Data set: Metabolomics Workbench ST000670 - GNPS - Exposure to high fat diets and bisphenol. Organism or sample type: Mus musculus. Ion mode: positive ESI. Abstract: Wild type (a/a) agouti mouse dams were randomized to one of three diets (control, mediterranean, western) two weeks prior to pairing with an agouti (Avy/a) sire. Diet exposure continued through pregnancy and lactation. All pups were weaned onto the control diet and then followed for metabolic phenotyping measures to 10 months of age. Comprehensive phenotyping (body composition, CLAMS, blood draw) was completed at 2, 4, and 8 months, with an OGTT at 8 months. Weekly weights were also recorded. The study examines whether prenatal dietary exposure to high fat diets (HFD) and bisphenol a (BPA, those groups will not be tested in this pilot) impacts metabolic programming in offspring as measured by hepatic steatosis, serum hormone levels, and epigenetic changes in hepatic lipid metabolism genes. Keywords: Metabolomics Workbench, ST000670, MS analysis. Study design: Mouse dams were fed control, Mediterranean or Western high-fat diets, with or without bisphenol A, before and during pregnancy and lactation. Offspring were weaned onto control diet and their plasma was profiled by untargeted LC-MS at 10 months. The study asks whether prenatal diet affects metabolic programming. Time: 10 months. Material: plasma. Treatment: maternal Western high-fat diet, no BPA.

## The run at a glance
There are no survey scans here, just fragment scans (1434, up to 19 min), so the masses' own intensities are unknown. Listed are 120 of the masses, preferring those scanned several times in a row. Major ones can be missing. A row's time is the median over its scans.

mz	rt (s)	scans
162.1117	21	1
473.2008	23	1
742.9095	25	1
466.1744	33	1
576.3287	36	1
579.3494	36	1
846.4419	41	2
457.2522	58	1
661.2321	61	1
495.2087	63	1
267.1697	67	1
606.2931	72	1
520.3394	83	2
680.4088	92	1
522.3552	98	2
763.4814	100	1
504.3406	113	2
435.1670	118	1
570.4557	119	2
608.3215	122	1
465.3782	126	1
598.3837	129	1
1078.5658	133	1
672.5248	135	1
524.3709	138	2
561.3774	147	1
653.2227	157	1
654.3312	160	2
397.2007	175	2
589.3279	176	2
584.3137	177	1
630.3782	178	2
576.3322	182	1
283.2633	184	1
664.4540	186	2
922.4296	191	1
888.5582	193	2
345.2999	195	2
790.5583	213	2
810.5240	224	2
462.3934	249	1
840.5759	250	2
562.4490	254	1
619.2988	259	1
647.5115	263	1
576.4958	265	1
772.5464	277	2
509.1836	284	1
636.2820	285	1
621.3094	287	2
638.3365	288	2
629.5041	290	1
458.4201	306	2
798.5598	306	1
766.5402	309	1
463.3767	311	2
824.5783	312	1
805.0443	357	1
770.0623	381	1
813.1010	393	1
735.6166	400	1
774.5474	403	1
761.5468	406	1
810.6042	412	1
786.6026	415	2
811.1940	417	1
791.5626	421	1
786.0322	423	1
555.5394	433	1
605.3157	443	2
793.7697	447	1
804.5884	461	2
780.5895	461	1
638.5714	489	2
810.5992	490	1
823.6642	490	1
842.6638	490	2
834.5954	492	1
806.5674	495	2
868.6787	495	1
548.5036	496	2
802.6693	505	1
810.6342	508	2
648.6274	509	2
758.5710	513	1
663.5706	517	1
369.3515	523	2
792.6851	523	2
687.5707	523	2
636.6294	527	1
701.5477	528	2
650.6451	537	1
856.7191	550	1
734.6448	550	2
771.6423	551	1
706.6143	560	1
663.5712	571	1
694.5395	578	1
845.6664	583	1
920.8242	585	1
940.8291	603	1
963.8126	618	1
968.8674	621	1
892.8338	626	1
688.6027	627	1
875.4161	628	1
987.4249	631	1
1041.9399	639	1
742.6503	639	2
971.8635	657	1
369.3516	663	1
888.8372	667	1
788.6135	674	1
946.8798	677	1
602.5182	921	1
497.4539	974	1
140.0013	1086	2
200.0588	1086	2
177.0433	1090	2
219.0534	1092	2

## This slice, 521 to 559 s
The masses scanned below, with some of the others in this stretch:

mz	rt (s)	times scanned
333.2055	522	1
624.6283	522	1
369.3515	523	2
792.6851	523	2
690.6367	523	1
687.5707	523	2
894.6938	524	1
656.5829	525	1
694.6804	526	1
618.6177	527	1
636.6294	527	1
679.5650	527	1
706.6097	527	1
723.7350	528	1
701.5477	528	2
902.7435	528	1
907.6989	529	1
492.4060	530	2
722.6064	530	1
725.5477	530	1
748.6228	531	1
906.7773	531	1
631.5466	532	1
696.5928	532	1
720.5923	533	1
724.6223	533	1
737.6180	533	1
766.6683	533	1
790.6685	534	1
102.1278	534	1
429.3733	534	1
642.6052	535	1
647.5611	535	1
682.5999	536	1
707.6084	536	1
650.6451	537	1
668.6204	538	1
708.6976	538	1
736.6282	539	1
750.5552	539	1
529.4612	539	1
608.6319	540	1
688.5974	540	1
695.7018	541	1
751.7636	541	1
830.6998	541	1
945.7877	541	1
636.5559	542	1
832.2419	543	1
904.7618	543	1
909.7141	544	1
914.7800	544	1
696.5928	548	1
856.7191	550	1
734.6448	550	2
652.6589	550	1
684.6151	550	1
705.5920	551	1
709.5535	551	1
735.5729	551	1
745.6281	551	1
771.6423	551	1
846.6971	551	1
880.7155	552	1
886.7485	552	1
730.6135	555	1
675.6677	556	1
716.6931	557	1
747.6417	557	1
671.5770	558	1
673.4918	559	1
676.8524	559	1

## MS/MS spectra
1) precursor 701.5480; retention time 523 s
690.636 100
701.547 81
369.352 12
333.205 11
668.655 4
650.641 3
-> Tentative composition C45H74NaO4+. This ion alone may not settle the call.

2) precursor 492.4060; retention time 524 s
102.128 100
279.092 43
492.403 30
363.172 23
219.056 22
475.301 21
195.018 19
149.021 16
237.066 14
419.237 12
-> Tentative composition C30H54NO4+. This scan alone may not settle the call. Much of the strong signal is not assigned to this ion.

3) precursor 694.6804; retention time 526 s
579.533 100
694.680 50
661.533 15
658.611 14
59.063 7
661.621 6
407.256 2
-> Likely inorganic or metal-containing ion.

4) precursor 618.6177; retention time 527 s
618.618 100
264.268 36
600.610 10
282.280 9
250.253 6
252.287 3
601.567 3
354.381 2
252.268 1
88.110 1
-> Ion formula C41H80NO2+; adduct and structure open.
Peak assignments: 618.618: C41H80NO2+ (precursor); 600.610: C41H78NO+ (H2O lost); 282.280: C18H36NO+; 264.268: C18H34N+; 250.253: C17H32N+

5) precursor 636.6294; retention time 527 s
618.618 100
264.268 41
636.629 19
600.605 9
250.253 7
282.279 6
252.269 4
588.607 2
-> [M+H]+ of Cer 18:1;O2/23:0, C41H81NO3 (rule-based lipid annotation). Double-bond positions are not determined.
Peak assignments: 636.629: C41H82NO3+ (precursor); 618.618: C41H80NO2+ (H2O lost); 282.279: C18H36NO+; 264.268: C18H34N+; 250.253: C17H32N+

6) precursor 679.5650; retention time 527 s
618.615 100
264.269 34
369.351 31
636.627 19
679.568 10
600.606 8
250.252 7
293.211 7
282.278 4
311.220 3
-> Tentative composition C45H75O4+. This scan alone may not settle the call. Much of the strong signal is not assigned to this ion.

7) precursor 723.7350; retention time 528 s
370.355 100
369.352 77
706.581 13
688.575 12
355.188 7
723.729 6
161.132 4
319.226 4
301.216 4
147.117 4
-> Tentative formulas, best first: C46H95N2O3+ 0.46. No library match.

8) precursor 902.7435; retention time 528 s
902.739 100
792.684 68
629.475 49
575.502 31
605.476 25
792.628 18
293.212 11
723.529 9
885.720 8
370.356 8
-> Precursor loses NH3 to 885.720. No confident formula. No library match. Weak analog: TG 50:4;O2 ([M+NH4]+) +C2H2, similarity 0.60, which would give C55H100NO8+.

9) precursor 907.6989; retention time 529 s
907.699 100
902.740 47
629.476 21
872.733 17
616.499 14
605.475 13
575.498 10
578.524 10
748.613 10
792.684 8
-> Tentative composition C55H96NaO8+. This ion alone may not settle the call.

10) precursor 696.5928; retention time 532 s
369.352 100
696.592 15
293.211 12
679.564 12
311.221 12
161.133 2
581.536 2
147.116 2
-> Ion C45H78NO4+, likely [M+NH4]+ of C45H74O4; structure open.
Peak assignments: 696.592: C45H78NO4+ (precursor); 679.564: C45H75O4+ (NH3 lost); 369.352: C27H45+; 311.221: C18H31O4+; 293.211: C18H29O3+

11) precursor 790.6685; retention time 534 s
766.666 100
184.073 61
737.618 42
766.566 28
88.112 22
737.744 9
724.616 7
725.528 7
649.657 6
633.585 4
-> Tentative composition C45H93NO7P+. This scan alone may not settle the call.

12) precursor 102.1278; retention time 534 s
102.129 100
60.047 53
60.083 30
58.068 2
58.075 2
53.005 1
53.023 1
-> Tentative composition C6H16N+.

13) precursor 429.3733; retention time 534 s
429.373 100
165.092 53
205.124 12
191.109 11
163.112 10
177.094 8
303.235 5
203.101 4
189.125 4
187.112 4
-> Ion formula C29H49O2+; adduct and structure open. This scan alone may not settle the call.
Peak assignments: 429.373: C29H49O2+ (precursor); 205.124: C13H17O2+; 187.112: C13H15O+; 165.092: C10H13O2+; 163.112: C11H15O+

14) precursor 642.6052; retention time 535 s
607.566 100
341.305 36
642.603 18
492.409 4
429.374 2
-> Lipid: DG 18:0_18:0 (C39H76O5, [M+NH4]+).
Peak assignments: 642.603: C39H80NO5+ (precursor); 607.566: C39H75O4+ (H2O + NH3 lost); 341.305: C21H41O3+

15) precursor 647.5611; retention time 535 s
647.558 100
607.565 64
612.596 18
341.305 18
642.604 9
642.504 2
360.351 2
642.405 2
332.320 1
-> Comes out with scan 14, and together they fit one molecule, C39H76O5, as [M+NH4]+ there and [M+Na]+ here. So this ion is probably C39H76NaO5+.
Peak assignments: 647.558: C39H76NaO5+ (precursor); 341.305: C21H41O3+

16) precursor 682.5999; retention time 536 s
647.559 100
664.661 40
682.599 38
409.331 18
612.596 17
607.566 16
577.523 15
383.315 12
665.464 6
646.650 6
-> Tentative composition C41H80NO6+.
Peak assignments: 682.599: C41H80NO6+ (precursor); 647.559: C41H75O5+ (H2O + NH3 lost); 612.596: C38H78NO4+ (C3H2O2 lost); 607.566: C39H75O4+ (C2H5NO2 lost); 409.331: C25H45O4+; 383.315: C23H43O4+

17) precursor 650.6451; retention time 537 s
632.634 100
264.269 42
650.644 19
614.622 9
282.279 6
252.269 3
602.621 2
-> Cer 18:1;O2/24:0, C42H83NO3, [M+H]+; ceramide by its class-specific fragments. Double-bond positions are not determined.
Peak assignments: 650.644: C42H84NO3+ (precursor); 632.634: C42H82NO2+ (H2O lost); 614.622: C42H80NO+ (2 H2O lost); 282.279: C18H36NO+; 264.269: C18H34N+

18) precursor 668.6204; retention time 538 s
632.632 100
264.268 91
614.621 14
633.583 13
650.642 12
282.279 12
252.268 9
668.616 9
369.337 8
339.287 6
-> Tentative composition C41H82NO5+.

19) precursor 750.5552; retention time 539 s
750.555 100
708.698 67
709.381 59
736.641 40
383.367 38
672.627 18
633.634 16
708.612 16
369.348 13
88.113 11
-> Small ions: 88.113 C5H14N+. No confident formula. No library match.

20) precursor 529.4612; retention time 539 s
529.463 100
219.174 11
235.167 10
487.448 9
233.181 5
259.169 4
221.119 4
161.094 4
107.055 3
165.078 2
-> Tentative composition C35H61O3+. This scan alone may not settle the call.

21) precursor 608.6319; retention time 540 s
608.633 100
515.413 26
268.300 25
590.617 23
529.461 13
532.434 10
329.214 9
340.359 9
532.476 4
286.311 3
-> Ion formula C40H82NO2+; adduct and structure open.

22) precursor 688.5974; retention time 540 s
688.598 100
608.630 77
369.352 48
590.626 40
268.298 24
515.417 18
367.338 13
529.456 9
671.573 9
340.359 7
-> Elutes with scan 17, and the two masses fit one molecule, C42H83NO3, as [M+H]+ there and [M+K]+ here. Going by this scan only: Precursor loses NH3 to 671.573, HPO3 to 608.630. No confident formula. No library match.

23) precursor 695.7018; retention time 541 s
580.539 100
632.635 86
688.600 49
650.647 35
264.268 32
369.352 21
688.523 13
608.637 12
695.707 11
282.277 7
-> Tentative composition C44H91N2O3+.
Peak assignments: 695.707: C44H91N2O3+ (precursor); 650.647: C42H84NO3+ (C2H7N lost); 632.635: C42H82NO2+; 608.637: C40H82NO2+ (C4H9NO lost); 369.352: C27H45+; 264.268: C18H34N+

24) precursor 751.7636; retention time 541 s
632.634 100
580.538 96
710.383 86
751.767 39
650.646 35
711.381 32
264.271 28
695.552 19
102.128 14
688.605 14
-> Small ions: 102.128 C6H16N+. No confident formula. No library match.

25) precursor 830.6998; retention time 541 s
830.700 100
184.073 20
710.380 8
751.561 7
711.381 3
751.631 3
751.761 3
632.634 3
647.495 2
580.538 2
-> Level 3: PC O-40:1 | C48H96NO7P | [M+H]+.
Peak assignments: 830.700: C48H97NO7P+ (precursor); 632.634: C42H82NO2+

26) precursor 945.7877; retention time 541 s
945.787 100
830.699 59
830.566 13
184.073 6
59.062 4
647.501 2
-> Ion formula C57H105N2O8+; adduct and structure open. This ion alone may not settle the call.
Peak assignments: 945.787: C57H105N2O8+ (precursor); 830.699: C55H92NO4+

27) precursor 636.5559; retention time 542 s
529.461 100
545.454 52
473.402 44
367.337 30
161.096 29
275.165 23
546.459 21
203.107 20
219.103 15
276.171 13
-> Tentative composition C39H74NO5+. Much of the strong signal is not assigned to this ion.

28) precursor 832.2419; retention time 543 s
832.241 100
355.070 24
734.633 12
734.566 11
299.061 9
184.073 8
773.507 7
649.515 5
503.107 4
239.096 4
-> Likely siloxane background ion.

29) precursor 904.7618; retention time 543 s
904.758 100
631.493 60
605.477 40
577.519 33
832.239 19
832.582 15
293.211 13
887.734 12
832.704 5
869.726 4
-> Tentative: TG 52:4;O2 (C55H98O8, [M+NH4]+). Sum composition; the individual chains are not resolved.
Peak assignments: 904.758: C55H102NO8+ (precursor); 887.734: C55H99O8+ (NH3 lost); 631.493: C39H67O6+; 605.477: C37H65O6+; 577.519: C37H69O4+; 293.211: C18H29O3+

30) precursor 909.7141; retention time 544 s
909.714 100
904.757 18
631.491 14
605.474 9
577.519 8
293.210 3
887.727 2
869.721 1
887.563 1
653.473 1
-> Comes out with scan 29, and together they fit one molecule, C55H98O8, as [M+NH4]+ there and [M+Na]+ here. So this ion is probably C55H98NaO8+.
Peak assignments: 909.714: C55H98NaO8+ (precursor); 653.473: C39H66NaO6+; 605.474: C35H66NaO6+

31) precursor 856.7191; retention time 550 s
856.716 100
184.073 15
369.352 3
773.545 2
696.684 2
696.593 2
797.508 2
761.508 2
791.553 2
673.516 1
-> Level 3: PC O-42:2 | C50H98NO7P | [M+H]+. Only the total of carbons and double bonds is known.
Peak assignments: 856.716: C50H99NO7P+ (precursor); 696.593: C38H83NO7P+; 673.516: C38H74O7P+; 369.352: C27H45+

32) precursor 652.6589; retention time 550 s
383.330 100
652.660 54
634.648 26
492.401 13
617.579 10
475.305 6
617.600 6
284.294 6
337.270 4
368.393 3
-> Tentative composition C42H86NO3+. Much of the strong signal is not assigned to this ion.

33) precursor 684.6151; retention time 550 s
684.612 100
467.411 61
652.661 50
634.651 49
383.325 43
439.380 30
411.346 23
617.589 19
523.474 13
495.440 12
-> [M+NH4]+ of TG 38:0, C41H78O6 (rule-based lipid annotation).
Peak assignments: 684.612: C41H82NO6+ (precursor); 523.474: C33H63O4+; 495.440: C31H59O4+; 467.411: C29H55O4+; 439.380: C27H51O4+; 411.346: C25H47O4+

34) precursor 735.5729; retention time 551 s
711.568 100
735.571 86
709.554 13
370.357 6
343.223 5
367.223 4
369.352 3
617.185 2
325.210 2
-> Tentative composition C49H76NaO3+. This ion alone may not settle the call.

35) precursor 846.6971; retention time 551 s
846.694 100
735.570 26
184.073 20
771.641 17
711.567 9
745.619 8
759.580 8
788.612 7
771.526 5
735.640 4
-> Level 3: PC 40:0 | C48H96NO8P | [M+H]+.
Peak assignments: 846.694: C48H97NO8P+ (precursor); 735.640: C46H88O4P+

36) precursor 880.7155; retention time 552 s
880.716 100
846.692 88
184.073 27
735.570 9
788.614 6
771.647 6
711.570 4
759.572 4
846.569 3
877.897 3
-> Ion C52H99NO7P+, likely [M+H]+ of C52H98NO7P; structure open.
Peak assignments: 880.716: C52H99NO7P+ (precursor); 846.692: C52H95O6P+•; 735.570: C44H80O6P+; 711.570: C42H80O6P+

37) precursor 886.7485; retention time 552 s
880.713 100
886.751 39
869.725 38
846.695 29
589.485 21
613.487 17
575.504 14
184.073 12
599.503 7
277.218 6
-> Ion formula C55H100NO7+; adduct and structure open. This scan alone may not settle the call.

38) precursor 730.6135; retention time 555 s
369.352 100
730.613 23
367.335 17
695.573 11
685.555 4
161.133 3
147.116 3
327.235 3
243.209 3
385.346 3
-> Likely the lipid CE 22:6;O (C49H76O3, [M+NH4]+).
Peak assignments: 730.613: C49H80NO3+ (precursor); 695.573: C49H75O2+ (H2O + NH3 lost); 685.555: C47H73O3+ (C2H7N lost); 369.352: C27H45+; 367.335: C27H43+

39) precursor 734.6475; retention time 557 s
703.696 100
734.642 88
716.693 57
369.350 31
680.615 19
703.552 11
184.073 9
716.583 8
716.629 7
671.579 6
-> Tentative composition C49H84NO3+. This scan alone may not settle the call.

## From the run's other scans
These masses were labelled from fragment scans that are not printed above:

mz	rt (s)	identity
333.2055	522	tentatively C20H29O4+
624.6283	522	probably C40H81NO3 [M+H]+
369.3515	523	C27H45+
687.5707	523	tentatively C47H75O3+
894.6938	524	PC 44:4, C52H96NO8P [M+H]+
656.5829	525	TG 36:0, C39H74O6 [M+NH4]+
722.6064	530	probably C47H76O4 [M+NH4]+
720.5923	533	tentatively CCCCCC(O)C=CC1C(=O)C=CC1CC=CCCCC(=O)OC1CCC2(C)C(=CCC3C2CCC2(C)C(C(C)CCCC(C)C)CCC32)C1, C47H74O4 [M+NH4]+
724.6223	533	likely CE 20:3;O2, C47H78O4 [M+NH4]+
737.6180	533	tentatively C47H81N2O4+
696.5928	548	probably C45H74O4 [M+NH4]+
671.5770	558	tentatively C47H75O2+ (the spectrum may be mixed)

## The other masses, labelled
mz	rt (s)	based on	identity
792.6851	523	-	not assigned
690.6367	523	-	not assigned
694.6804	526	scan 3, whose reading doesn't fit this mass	not assigned
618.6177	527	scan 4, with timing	probably [M+H-H2O]+ of the molecule that gives 636.6294 (Cer 18:1;O2/23:0)
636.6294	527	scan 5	Cer 18:1;O2/23:0, C41H81NO3 [M+H]+
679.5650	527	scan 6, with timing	probably [M+H]+ of the molecule that gives 696.5928 (C45H74O4)
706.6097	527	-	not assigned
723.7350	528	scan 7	not assigned
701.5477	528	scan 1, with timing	probably [M+Na]+ of the molecule that gives 696.5928 (C45H74O4)
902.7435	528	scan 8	not assigned
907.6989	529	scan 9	tentatively C55H96NaO8+
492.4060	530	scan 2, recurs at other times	tentatively C30H54NO4+ (the spectrum may be mixed) (perhaps background, or a peak's tail)
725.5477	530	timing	probably [M+Na]+ of the molecule that gives 720.5923 (C47H74O4)
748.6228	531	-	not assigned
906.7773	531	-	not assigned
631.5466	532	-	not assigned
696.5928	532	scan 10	probably C45H74O4 [M+NH4]+
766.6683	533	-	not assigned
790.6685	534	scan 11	tentatively C45H93NO7P+
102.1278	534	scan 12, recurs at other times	tentatively C6H16N+ (perhaps background, or a peak's tail)
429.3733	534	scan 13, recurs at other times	probably C29H49O2+ (perhaps background, or a peak's tail)
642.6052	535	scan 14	DG 18:0_18:0, C39H76O5 [M+NH4]+
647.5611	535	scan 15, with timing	probably [M+Na]+ of the molecule that gives 642.6052 (DG 18:0_18:0)
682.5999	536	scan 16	tentatively C41H80NO6+
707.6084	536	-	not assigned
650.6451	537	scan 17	Cer 18:1;O2/24:0, C42H83NO3 [M+H]+
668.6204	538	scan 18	tentatively C41H82NO5+
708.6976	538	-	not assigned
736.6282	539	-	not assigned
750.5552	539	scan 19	not assigned
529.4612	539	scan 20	tentatively C35H61O3+
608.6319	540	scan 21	probably C40H82NO2+
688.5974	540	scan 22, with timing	probably [M+K]+ of the molecule that gives 650.6451 (Cer 18:1;O2/24:0)
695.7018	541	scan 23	tentatively C44H91N2O3+
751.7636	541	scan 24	not assigned
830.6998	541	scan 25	PC O-40:1, C48H96NO7P [M+H]+
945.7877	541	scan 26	probably C57H105N2O8+
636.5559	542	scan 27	tentatively C39H74NO5+ (the spectrum may be mixed)
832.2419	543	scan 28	probably a siloxane background ion
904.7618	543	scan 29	tentatively TG 52:4;O2 or an isomer, C55H98O8 [M+NH4]+
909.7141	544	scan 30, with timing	probably [M+Na]+ of the molecule that gives 904.7618 (tentatively TG 52:4;O2 or an isomer)
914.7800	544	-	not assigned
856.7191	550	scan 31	PC O-42:2, C50H98NO7P [M+H]+
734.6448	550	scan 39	tentatively C49H84NO3+
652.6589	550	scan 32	tentatively C42H86NO3+ (the spectrum may be mixed)
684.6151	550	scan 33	TG 38:0, C41H78O6 [M+NH4]+
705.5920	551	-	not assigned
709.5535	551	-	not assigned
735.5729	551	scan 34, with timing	probably [M+Na]+ of the molecule that gives 730.6135 (likely CE 22:6;O)
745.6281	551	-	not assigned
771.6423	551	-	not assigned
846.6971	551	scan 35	PC 40:0, C48H96NO8P [M+H]+
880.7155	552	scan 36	probably C52H98NO7P [M+H]+
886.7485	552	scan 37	probably C55H100NO7+
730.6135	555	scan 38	likely CE 22:6;O, C49H76O3 [M+NH4]+
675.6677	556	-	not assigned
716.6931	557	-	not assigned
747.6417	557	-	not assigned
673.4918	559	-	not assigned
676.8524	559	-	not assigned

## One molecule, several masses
- At 527 s, 2 masses probably come from one molecule, Cer 18:1;O2/23:0 (C41H81NO3): 636.6294 [M+H]+ and 618.6177 [M+H-H2O]+.
- At 532 s, 3 masses probably come from one molecule, C45H74O4: 696.5928 [M+NH4]+, 679.5650 [M+H]+ and 701.5477 [M+Na]+.
- At 533 s, 2 masses probably come from one molecule, tentatively CCCCCC(O)C=CC1C(=O)C=CC1CC=CCCCC(=O)OC1CCC2(C)C(=CCC3C2CCC2(C)C(C(C)CCCC(C)C)CCC32)C1 (C47H74O4): 720.5923 [M+NH4]+ and 725.5477 [M+Na]+.
- At 535 s, 2 masses probably come from one molecule, DG 18:0_18:0 (C39H76O5): 642.6052 [M+NH4]+ and 647.5611 [M+Na]+.
- At 537 s, 2 masses probably come from one molecule, Cer 18:1;O2/24:0 (C42H83NO3): 650.6451 [M+H]+ and 688.5974 [M+K]+.
- At 543 s, 2 masses probably come from one molecule, tentatively TG 52:4;O2 or an isomer (C55H98O8): 904.7618 [M+NH4]+ and 909.7141 [M+Na]+.
- At 555 s, 2 masses probably come from one molecule, likely CE 22:6;O (C49H76O3): 730.6135 [M+NH4]+ and 735.5729 [M+Na]+.